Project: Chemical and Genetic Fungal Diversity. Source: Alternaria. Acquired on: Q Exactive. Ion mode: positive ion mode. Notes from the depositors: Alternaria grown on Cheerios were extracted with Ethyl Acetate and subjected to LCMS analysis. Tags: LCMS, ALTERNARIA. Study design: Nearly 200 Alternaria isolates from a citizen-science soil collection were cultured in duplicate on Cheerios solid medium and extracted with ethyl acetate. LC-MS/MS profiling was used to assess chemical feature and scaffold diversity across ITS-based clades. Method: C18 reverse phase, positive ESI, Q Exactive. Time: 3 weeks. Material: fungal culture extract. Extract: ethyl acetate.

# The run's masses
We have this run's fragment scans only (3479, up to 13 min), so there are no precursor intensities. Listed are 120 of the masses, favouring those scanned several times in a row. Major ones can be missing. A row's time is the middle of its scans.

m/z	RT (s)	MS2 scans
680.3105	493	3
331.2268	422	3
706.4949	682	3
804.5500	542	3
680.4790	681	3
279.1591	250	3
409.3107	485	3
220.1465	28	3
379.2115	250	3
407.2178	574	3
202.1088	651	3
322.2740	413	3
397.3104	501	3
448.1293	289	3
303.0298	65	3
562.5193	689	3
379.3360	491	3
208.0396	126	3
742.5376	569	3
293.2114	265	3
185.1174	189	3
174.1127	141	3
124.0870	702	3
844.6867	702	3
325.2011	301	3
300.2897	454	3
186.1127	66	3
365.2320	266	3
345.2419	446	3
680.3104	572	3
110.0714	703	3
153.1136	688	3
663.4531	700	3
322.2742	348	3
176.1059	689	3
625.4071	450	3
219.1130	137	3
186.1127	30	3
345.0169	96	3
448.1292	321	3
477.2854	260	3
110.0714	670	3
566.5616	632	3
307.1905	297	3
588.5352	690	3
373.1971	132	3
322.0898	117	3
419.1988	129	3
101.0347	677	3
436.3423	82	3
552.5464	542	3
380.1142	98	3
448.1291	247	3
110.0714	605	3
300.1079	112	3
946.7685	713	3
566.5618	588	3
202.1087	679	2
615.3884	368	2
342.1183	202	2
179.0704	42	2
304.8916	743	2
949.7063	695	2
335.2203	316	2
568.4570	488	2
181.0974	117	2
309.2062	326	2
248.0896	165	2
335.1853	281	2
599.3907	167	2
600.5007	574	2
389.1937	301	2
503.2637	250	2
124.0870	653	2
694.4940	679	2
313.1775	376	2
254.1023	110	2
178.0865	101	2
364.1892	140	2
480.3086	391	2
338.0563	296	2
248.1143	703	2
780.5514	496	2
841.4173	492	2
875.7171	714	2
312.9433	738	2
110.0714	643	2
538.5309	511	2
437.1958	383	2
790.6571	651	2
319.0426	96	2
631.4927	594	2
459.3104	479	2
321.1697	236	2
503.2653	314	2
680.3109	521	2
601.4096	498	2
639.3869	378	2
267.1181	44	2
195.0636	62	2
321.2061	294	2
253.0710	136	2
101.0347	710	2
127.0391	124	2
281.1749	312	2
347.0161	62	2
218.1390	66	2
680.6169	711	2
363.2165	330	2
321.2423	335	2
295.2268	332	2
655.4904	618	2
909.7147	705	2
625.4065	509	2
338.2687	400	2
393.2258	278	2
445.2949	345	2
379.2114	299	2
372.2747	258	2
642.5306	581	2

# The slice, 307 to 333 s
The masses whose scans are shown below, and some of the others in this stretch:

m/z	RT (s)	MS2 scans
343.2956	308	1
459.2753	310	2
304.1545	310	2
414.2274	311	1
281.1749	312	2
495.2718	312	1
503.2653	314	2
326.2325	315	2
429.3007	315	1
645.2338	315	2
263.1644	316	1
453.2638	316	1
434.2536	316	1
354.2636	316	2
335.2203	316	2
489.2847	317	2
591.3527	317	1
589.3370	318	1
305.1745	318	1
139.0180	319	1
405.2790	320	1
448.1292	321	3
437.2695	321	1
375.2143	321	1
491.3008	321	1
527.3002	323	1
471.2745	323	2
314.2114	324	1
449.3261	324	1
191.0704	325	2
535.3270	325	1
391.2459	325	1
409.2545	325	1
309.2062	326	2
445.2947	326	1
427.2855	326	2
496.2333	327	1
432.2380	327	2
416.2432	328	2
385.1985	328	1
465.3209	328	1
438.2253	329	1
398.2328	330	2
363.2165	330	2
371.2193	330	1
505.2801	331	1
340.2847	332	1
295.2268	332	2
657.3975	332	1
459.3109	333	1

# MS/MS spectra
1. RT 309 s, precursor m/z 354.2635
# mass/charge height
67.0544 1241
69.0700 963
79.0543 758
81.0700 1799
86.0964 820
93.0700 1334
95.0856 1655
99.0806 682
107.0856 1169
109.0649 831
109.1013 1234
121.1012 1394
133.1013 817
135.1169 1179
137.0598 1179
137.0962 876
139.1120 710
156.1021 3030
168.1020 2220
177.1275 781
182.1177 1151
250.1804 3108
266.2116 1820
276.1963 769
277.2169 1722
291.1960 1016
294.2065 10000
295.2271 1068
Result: Composition C20H36NO4+; not identified further. (p = 0.95).
Peak assignments: 67.0544 C5H7+; 69.0700 C5H9+; 79.0543 C6H7+; 81.0700 C6H9+; 86.0964 C5H12N+; 93.0700 C7H9+; 95.0856 C7H11+; 99.0806 C6H11O+; 107.0856 C8H11+; 109.0649 C7H9O+; 109.1013 C8H13+; 133.1013 C10H13+; 135.1169 C10H15+; 137.0598 C8H9O2+; 137.0962 C9H13O+; 139.1120 C9H15O+; 156.1021 C8H14NO2+; 168.1020 C9H14NO2+; 177.1275 C12H17O+; 182.1177 C10H16NO2+; 250.1804 C15H24NO2+; 266.2116 C16H28NO2+ (C4H8O2 lost); 276.1963 C17H26NO2+; 277.2169 C18H29O2+ (C2H7NO2 lost); 291.1960 C18H27O3+; 294.2065 C17H28NO3+ (C3H8O lost); 295.2271 C18H31O3+ (C2H5NO lost)

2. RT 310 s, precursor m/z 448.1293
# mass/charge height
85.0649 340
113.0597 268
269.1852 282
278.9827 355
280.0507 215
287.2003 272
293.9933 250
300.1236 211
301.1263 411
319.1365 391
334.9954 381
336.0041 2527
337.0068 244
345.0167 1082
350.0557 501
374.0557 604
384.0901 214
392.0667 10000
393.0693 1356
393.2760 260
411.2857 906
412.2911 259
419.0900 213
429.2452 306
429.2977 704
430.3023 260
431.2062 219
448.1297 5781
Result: Likely metal adduct ion. (p = 0.50)

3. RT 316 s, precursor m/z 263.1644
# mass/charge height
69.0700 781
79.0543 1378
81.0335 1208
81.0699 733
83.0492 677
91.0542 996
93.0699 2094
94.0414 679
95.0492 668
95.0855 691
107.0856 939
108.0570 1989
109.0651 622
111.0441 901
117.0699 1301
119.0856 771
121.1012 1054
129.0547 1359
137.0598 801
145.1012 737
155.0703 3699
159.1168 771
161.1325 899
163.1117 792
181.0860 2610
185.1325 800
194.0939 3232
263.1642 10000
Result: Composition C16H23O3+; not identified further. (p = 1.00).
Peak assignments: 69.0700 C5H9+; 79.0543 C6H7+; 81.0335 C5H5O+; 81.0699 C6H9+; 83.0492 C5H7O+; 91.0542 C7H7+; 93.0699 C7H9+; 94.0414 C6H6O+•; 95.0492 C6H7O+; 95.0855 C7H11+; 107.0856 C8H11+; 108.0570 C7H8O+•; 109.0651 C7H9O+; 111.0441 C6H7O2+; 117.0699 C9H9+; 119.0856 C9H11+; 129.0547 C6H9O3+; 137.0598 C8H9O2+; 145.1012 C11H13+; 155.0703 C8H11O3+; 159.1168 C12H15+; 161.1325 C12H17+; 163.1117 C11H15O+; 181.0860 C10H13O3+ (C6H10 lost); 185.1325 C14H17+ (C2H6O3 lost); 194.0939 C11H14O3+•; 263.1642 C16H23O3+ (precursor)

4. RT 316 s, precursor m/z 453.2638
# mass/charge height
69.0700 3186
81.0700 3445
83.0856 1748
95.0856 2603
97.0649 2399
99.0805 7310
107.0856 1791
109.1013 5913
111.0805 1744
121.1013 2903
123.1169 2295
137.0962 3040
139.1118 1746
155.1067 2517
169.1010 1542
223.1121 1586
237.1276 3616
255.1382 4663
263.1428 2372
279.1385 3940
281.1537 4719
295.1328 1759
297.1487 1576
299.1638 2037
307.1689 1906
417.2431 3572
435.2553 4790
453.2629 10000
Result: Composition C28H37O5+; not identified further. (p = 0.99).
Peak assignments: 69.0700 C5H9+; 81.0700 C6H9+; 83.0856 C6H11+; 95.0856 C7H11+; 97.0649 C6H9O+; 99.0805 C6H11O+; 107.0856 C8H11+; 109.1013 C8H13+; 111.0805 C7H11O+; 123.1169 C9H15+; 137.0962 C9H13O+; 139.1118 C9H15O+; 155.1067 C9H15O2+; 169.1010 C13H13+; 223.1121 C16H15O+; 237.1276 C17H17O+; 255.1382 C17H19O2+; 263.1428 C19H19O+; 279.1385 C19H19O2+; 281.1537 C19H21O2+; 295.1328 C19H19O3+; 297.1487 C19H21O3+; 299.1638 C19H23O3+; 307.1689 C21H23O2+; 417.2431 C28H33O3+ (2 H2O lost); 453.2629 C28H37O5+ (precursor)

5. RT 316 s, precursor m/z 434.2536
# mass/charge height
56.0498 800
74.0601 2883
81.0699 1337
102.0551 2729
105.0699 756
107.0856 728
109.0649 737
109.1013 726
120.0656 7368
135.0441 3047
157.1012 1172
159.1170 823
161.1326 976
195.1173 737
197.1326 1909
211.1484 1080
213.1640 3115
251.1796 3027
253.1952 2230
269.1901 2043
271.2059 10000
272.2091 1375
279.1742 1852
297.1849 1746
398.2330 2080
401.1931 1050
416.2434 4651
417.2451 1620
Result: Likely formula C24H35NO6 ([M+H]+, ion C24H36NO6+). (p = 0.89).
Peak assignments: 56.0498 C3H6N+; 74.0601 C3H8NO+; 81.0699 C6H9+; 102.0551 C4H8NO2+; 105.0699 C8H9+; 107.0856 C8H11+; 109.0649 C7H9O+; 109.1013 C8H13+; 120.0656 C4H10NO3+; 135.0441 C8H7O2+; 157.1012 C12H13+; 159.1170 C12H15+; 161.1326 C12H17+; 195.1173 C15H15+; 197.1326 C15H17+; 211.1484 C16H19+; 213.1640 C16H21+; 251.1796 C19H23+; 253.1952 C19H25+; 269.1901 C19H25O+; 271.2059 C19H27O+; 297.1849 C20H25O2+; 398.2330 C24H32NO4+ (2 H2O lost); 416.2434 C24H34NO5+ (H2O lost)

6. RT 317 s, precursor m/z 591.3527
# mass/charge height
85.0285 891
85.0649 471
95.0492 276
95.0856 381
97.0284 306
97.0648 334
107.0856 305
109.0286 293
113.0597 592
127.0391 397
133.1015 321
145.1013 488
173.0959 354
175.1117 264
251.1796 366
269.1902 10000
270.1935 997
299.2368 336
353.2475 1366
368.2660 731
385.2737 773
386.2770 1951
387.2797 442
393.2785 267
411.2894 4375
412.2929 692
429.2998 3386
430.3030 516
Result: Likely formula C33H50O9 ([M+H]+, ion C33H51O9+). (p = 0.98). Class: Steroids and steroid derivatives.
Peak assignments: 85.0285 C4H5O2+; 85.0649 C5H9O+; 113.0597 C6H9O2+; 145.1013 C11H13+; 269.1902 C19H25O+; 353.2475 C24H33O2+; 385.2737 C25H37O3+; 411.2894 C27H39O3+; 429.2998 C27H41O4+

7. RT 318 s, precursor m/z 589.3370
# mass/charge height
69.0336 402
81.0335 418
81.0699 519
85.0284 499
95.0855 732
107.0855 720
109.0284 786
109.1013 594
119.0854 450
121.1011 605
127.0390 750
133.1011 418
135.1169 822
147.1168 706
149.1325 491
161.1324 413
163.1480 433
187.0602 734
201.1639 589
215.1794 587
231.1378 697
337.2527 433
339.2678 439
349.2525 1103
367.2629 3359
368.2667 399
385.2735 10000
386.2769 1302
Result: Composition C33H49O9+; not identified further. (p = 0.96).
Peak assignments: 69.0336 C4H5O+; 81.0335 C5H5O+; 81.0699 C6H9+; 85.0284 C4H5O2+; 95.0855 C7H11+; 107.0855 C8H11+; 109.0284 C6H5O2+; 109.1013 C8H13+; 119.0854 C9H11+; 127.0390 C6H7O3+; 133.1011 C10H13+; 135.1169 C10H15+; 147.1168 C11H15+; 149.1325 C11H17+; 161.1324 C12H17+; 163.1480 C12H19+; 187.0602 C8H11O5+; 201.1639 C15H21+; 215.1794 C16H23+; 231.1378 C15H19O2+; 337.2527 C24H33O+; 339.2678 C24H35O+; 349.2525 C25H33O+; 367.2629 C25H35O2+; 385.2735 C25H37O3+

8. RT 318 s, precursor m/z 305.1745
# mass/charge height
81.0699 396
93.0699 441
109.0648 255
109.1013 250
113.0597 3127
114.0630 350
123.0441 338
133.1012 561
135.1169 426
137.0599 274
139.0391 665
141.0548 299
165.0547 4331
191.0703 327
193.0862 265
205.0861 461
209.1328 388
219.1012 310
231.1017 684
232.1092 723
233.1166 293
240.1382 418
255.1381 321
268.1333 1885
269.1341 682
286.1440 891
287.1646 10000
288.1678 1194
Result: Composition C18H25O4+; not identified further. (p = 1.00).
Peak assignments: 93.0699 C7H9+; 113.0597 C6H9O2+; 133.1012 C10H13+; 135.1169 C10H15+; 139.0391 C7H7O3+; 165.0547 C9H9O3+; 205.0861 C12H13O3+; 231.1017 C14H15O3+ (C4H10O lost); 287.1646 C18H23O3+ (H2O lost)

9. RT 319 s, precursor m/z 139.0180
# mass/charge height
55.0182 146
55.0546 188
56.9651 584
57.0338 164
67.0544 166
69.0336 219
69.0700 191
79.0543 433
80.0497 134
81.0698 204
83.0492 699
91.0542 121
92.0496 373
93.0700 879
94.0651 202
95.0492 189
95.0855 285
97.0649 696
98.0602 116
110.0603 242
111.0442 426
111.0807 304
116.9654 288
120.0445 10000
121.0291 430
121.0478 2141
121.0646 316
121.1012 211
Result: Reads as calcium adduct ion (CaC4H7N2O+). This scan alone may not settle the call. (p = 0.77)

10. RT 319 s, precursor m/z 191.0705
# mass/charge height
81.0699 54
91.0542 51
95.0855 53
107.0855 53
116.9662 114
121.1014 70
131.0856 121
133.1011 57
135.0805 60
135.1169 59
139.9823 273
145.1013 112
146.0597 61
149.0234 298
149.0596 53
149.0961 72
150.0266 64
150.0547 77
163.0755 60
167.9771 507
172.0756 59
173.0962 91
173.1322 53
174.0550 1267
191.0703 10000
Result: Reads as calcium adduct ion (CaC5H15N2O3+). (p = 0.57)

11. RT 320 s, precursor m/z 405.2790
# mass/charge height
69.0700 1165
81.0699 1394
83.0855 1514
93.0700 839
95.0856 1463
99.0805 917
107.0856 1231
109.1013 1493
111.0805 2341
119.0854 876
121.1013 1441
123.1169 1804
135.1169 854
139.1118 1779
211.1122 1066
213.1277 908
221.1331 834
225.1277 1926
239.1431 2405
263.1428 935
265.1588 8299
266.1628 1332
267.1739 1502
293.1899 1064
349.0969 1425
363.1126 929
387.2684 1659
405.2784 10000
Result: Tentative composition C28H37O2+. (p = 0.77).
Peak assignments: 69.0700 C5H9+; 81.0699 C6H9+; 83.0855 C6H11+; 93.0700 C7H9+; 95.0856 C7H11+; 99.0805 C6H11O+; 107.0856 C8H11+; 109.1013 C8H13+; 111.0805 C7H11O+; 119.0854 C9H11+; 123.1169 C9H15+; 135.1169 C10H15+; 139.1118 C9H15O+; 211.1122 C15H15O+; 213.1277 C15H17O+; 221.1331 C17H17+; 225.1277 C16H17O+; 239.1431 C17H19O+; 263.1428 C19H19O+; 265.1588 C19H21O+; 267.1739 C19H23O+; 293.1899 C21H25O+; 387.2684 C28H35O+ (H2O lost); 405.2784 C28H37O2+ (precursor)

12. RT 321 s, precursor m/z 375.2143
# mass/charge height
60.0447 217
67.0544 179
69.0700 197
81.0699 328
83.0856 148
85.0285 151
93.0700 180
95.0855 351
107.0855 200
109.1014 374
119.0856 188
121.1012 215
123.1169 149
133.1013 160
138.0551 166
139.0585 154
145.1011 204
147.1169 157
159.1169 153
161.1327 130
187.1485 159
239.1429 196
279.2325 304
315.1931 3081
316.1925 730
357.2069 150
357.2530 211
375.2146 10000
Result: Likely formula C20H32O5 ([M+Na]+, ion C20H32NaO5+). (p = 0.97).
Peak assignments: 67.0544 C5H7+; 69.0700 C5H9+; 81.0699 C6H9+; 83.0856 C6H11+; 85.0285 C4H5O2+; 93.0700 C7H9+; 95.0855 C7H11+; 107.0855 C8H11+; 109.1014 C8H13+; 119.0856 C9H11+; 123.1169 C9H15+; 133.1013 C10H13+; 145.1011 C11H13+; 147.1169 C11H15+; 159.1169 C12H15+; 161.1327 C12H17+; 187.1485 C14H19+; 239.1429 C17H19O+; 279.2325 C18H31O2+ (C2HNaO3 lost); 315.1931 C18H28NaO3+ (C2H4O2 lost); 375.2146 C20H32NaO5+ (precursor)

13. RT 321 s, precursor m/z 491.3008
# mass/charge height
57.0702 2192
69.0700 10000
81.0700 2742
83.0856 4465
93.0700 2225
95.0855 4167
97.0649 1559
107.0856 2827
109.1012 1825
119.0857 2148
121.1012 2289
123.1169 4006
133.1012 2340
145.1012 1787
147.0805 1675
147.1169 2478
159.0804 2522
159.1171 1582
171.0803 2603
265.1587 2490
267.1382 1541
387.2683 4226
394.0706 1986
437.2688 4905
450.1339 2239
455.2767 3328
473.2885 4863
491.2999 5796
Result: Composition C28H43O7+; not identified further. (p = 0.98).
Peak assignments: 57.0702 C4H9+; 69.0700 C5H9+; 81.0700 C6H9+; 83.0856 C6H11+; 93.0700 C7H9+; 95.0855 C7H11+; 97.0649 C6H9O+; 107.0856 C8H11+; 109.1012 C8H13+; 119.0857 C9H11+; 123.1169 C9H15+; 133.1012 C10H13+; 145.1012 C11H13+; 147.0805 C10H11O+; 147.1169 C11H15+; 159.0804 C11H11O+; 159.1171 C12H15+; 171.0803 C12H11O+; 265.1587 C19H21O+; 267.1382 C18H19O2+; 437.2688 C28H37O4+ (3 H2O lost); 491.2999 C28H43O7+ (precursor)

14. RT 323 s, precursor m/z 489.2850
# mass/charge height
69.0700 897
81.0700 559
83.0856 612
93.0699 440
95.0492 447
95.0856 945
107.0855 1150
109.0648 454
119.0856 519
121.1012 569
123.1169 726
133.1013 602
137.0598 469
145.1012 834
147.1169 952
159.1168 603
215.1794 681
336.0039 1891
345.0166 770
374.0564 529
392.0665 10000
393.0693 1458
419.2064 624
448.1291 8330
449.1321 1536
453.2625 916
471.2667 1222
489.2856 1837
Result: Composition C28H41O7+; not identified further. This scan alone may not settle the call. Some main peaks are unassigned, so the spectrum may be mixed.

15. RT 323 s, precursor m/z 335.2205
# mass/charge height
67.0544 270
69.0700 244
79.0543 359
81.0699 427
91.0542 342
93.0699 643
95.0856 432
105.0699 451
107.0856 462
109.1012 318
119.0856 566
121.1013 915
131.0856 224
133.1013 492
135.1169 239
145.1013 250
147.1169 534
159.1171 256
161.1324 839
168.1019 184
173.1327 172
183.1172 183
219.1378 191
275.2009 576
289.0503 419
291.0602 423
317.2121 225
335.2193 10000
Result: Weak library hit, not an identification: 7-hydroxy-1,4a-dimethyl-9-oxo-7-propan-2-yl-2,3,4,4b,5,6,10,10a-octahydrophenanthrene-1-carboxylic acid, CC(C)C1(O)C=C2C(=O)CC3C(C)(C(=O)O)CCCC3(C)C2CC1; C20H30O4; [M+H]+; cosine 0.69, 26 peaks. By mass alone: 173.1327 C13H17+, 161.1324 C12H17+, 159.1171 C12H15+, 147.1169 C11H15+, 145.1013 C11H13+, 135.1169 C10H15+, 133.1013 C10H13+, 131.0856 C10H11+, 119.0856 C9H11+, 109.1012 C8H13+, 107.0856 C8H11+, 105.0699 C8H9+, 95.0856 C7H11+, 93.0699 C7H9+, 91.0542 C7H7+, 81.0699 C6H9+, 79.0543 C6H7+, 69.0700 C5H9+, 67.0544 C5H7+.

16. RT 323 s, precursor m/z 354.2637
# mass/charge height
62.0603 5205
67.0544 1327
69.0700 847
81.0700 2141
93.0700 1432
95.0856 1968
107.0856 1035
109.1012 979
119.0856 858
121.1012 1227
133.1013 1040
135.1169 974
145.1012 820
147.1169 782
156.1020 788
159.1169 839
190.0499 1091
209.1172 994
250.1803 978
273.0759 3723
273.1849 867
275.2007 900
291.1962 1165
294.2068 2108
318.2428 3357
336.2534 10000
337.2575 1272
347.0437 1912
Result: Likely formula C20H35NO4 ([M+H]+, ion C20H36NO4+). (p = 0.78).
Peak assignments: 62.0603 C2H8NO+; 67.0544 C5H7+; 69.0700 C5H9+; 81.0700 C6H9+; 93.0700 C7H9+; 95.0856 C7H11+; 107.0856 C8H11+; 109.1012 C8H13+; 119.0856 C9H11+; 133.1013 C10H13+; 135.1169 C10H15+; 145.1012 C11H13+; 147.1169 C11H15+; 156.1020 C8H14NO2+; 159.1169 C12H15+; 209.1172 C12H17O3+; 250.1803 C15H24NO2+; 273.1849 C18H25O2+; 275.2007 C18H27O2+; 291.1962 C18H27O3+; 294.2068 C17H28NO3+ (C3H8O lost); 318.2428 C20H32NO2+ (2 H2O lost); 336.2534 C20H34NO3+ (H2O lost)

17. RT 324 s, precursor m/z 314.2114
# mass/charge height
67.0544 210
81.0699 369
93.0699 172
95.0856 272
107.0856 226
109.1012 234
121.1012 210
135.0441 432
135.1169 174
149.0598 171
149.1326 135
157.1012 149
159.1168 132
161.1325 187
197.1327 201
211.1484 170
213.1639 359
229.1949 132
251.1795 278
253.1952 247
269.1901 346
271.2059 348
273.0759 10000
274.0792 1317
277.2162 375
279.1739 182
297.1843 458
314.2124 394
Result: Tentative composition C20H28NO2+. Some main peaks are unassigned, so the spectrum may be mixed.

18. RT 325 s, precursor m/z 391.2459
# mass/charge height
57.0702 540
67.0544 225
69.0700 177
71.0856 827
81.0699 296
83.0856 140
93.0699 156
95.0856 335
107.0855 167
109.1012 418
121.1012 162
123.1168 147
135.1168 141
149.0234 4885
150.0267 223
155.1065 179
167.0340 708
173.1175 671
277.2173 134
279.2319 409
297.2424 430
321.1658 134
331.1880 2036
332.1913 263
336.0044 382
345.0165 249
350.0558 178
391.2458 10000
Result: Tentative composition C21H36NaO5+. (p = 0.76).
Peak assignments: 57.0702 C4H9+; 67.0544 C5H7+; 71.0856 C5H11+; 81.0699 C6H9+; 95.0856 C7H11+; 109.1012 C8H13+; 149.0234 C8H5O3+; 167.0340 C8H7O4+; 173.1175 C9H17O3+; 279.2319 C18H31O2+; 297.2424 C18H33O3+ (C3H3NaO2 lost); 331.1880 C18H28NaO4+ (C3H8O lost); 391.2458 C21H36NaO5+ (precursor)

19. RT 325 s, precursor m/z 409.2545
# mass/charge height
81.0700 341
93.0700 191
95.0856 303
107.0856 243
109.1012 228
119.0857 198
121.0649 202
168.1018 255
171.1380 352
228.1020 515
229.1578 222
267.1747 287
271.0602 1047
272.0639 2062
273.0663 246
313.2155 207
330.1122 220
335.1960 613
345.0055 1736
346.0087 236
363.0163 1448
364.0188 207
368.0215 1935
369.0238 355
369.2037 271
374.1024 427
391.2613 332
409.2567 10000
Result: By mass alone: 171.1380 C10H19O2+, 121.0649 C8H9O+, 119.0857 C9H11+, 109.1012 C8H13+, 107.0856 C8H11+, 95.0856 C7H11+, 93.0700 C7H9+, 81.0700 C6H9+.

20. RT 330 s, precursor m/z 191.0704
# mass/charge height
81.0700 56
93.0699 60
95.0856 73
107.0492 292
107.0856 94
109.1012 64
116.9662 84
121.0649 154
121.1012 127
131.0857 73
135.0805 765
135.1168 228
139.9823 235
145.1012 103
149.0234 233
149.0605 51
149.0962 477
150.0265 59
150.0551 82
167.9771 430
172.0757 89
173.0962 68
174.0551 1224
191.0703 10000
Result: Reads as calcium adduct ion (CaC5H15N2O3+). (p = 0.74)

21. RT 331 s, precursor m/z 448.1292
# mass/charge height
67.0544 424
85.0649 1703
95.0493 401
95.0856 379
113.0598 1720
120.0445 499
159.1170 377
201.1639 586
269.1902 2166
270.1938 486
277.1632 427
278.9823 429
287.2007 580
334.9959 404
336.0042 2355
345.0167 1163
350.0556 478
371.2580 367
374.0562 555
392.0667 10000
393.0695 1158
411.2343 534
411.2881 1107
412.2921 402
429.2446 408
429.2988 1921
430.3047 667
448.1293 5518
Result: Likely metal adduct ion. (p = 0.50)

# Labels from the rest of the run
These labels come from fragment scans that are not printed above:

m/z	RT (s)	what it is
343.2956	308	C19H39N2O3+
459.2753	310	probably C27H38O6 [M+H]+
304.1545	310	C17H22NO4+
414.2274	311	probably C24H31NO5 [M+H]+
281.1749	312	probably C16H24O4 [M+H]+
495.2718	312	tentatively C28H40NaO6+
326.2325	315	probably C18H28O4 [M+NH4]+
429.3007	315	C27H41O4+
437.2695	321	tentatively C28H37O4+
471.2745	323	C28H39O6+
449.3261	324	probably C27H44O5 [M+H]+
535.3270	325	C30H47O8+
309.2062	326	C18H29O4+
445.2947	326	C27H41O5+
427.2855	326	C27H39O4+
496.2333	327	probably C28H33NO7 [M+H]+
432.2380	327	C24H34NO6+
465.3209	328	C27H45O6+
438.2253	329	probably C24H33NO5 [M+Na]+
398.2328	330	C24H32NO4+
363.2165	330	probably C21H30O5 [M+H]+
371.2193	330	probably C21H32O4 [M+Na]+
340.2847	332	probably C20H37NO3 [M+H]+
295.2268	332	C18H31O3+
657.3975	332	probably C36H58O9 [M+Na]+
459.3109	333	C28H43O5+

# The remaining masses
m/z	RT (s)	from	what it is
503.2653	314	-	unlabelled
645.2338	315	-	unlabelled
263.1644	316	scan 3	C16H23O3+
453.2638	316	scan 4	C28H37O5+
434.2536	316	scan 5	probably C24H35NO6 [M+H]+
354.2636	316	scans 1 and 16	probably C20H35NO4 [M+H]+
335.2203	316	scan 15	unlabelled
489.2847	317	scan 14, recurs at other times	probably C28H41O7+ (the spectrum may be mixed) (perhaps background, or a peak's tail)
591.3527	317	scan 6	probably C33H50O9 [M+H]+
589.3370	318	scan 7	C33H49O9+
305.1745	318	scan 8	C18H25O4+
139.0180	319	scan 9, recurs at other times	probably a calcium adduct ion (perhaps background, or a peak's tail)
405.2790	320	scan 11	tentatively C28H37O2+
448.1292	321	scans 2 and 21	probably a metal adduct ion
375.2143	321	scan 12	probably C20H32O5 [M+Na]+
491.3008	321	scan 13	C28H43O7+
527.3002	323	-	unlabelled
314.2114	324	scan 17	tentatively C20H28NO2+ (the spectrum may be mixed)
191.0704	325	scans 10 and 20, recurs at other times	probably a calcium adduct ion (perhaps background, or a peak's tail)
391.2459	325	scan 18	tentatively C21H36NaO5+
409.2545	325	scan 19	unlabelled
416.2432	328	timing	probably [M+H]+ of the molecule that gives 438.2253 (C24H33NO5)
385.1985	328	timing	probably [M+Na]+ of the molecule that gives 363.2165 (C21H30O5)
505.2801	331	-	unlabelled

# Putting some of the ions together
- At 329 s, 2 masses probably come from one molecule, C24H33NO5: 438.2253 [M+Na]+ and 416.2432 [M+H]+.
- At 330 s, 2 masses probably come from one molecule, C21H30O5: 363.2165 [M+H]+ and 385.1985 [M+Na]+.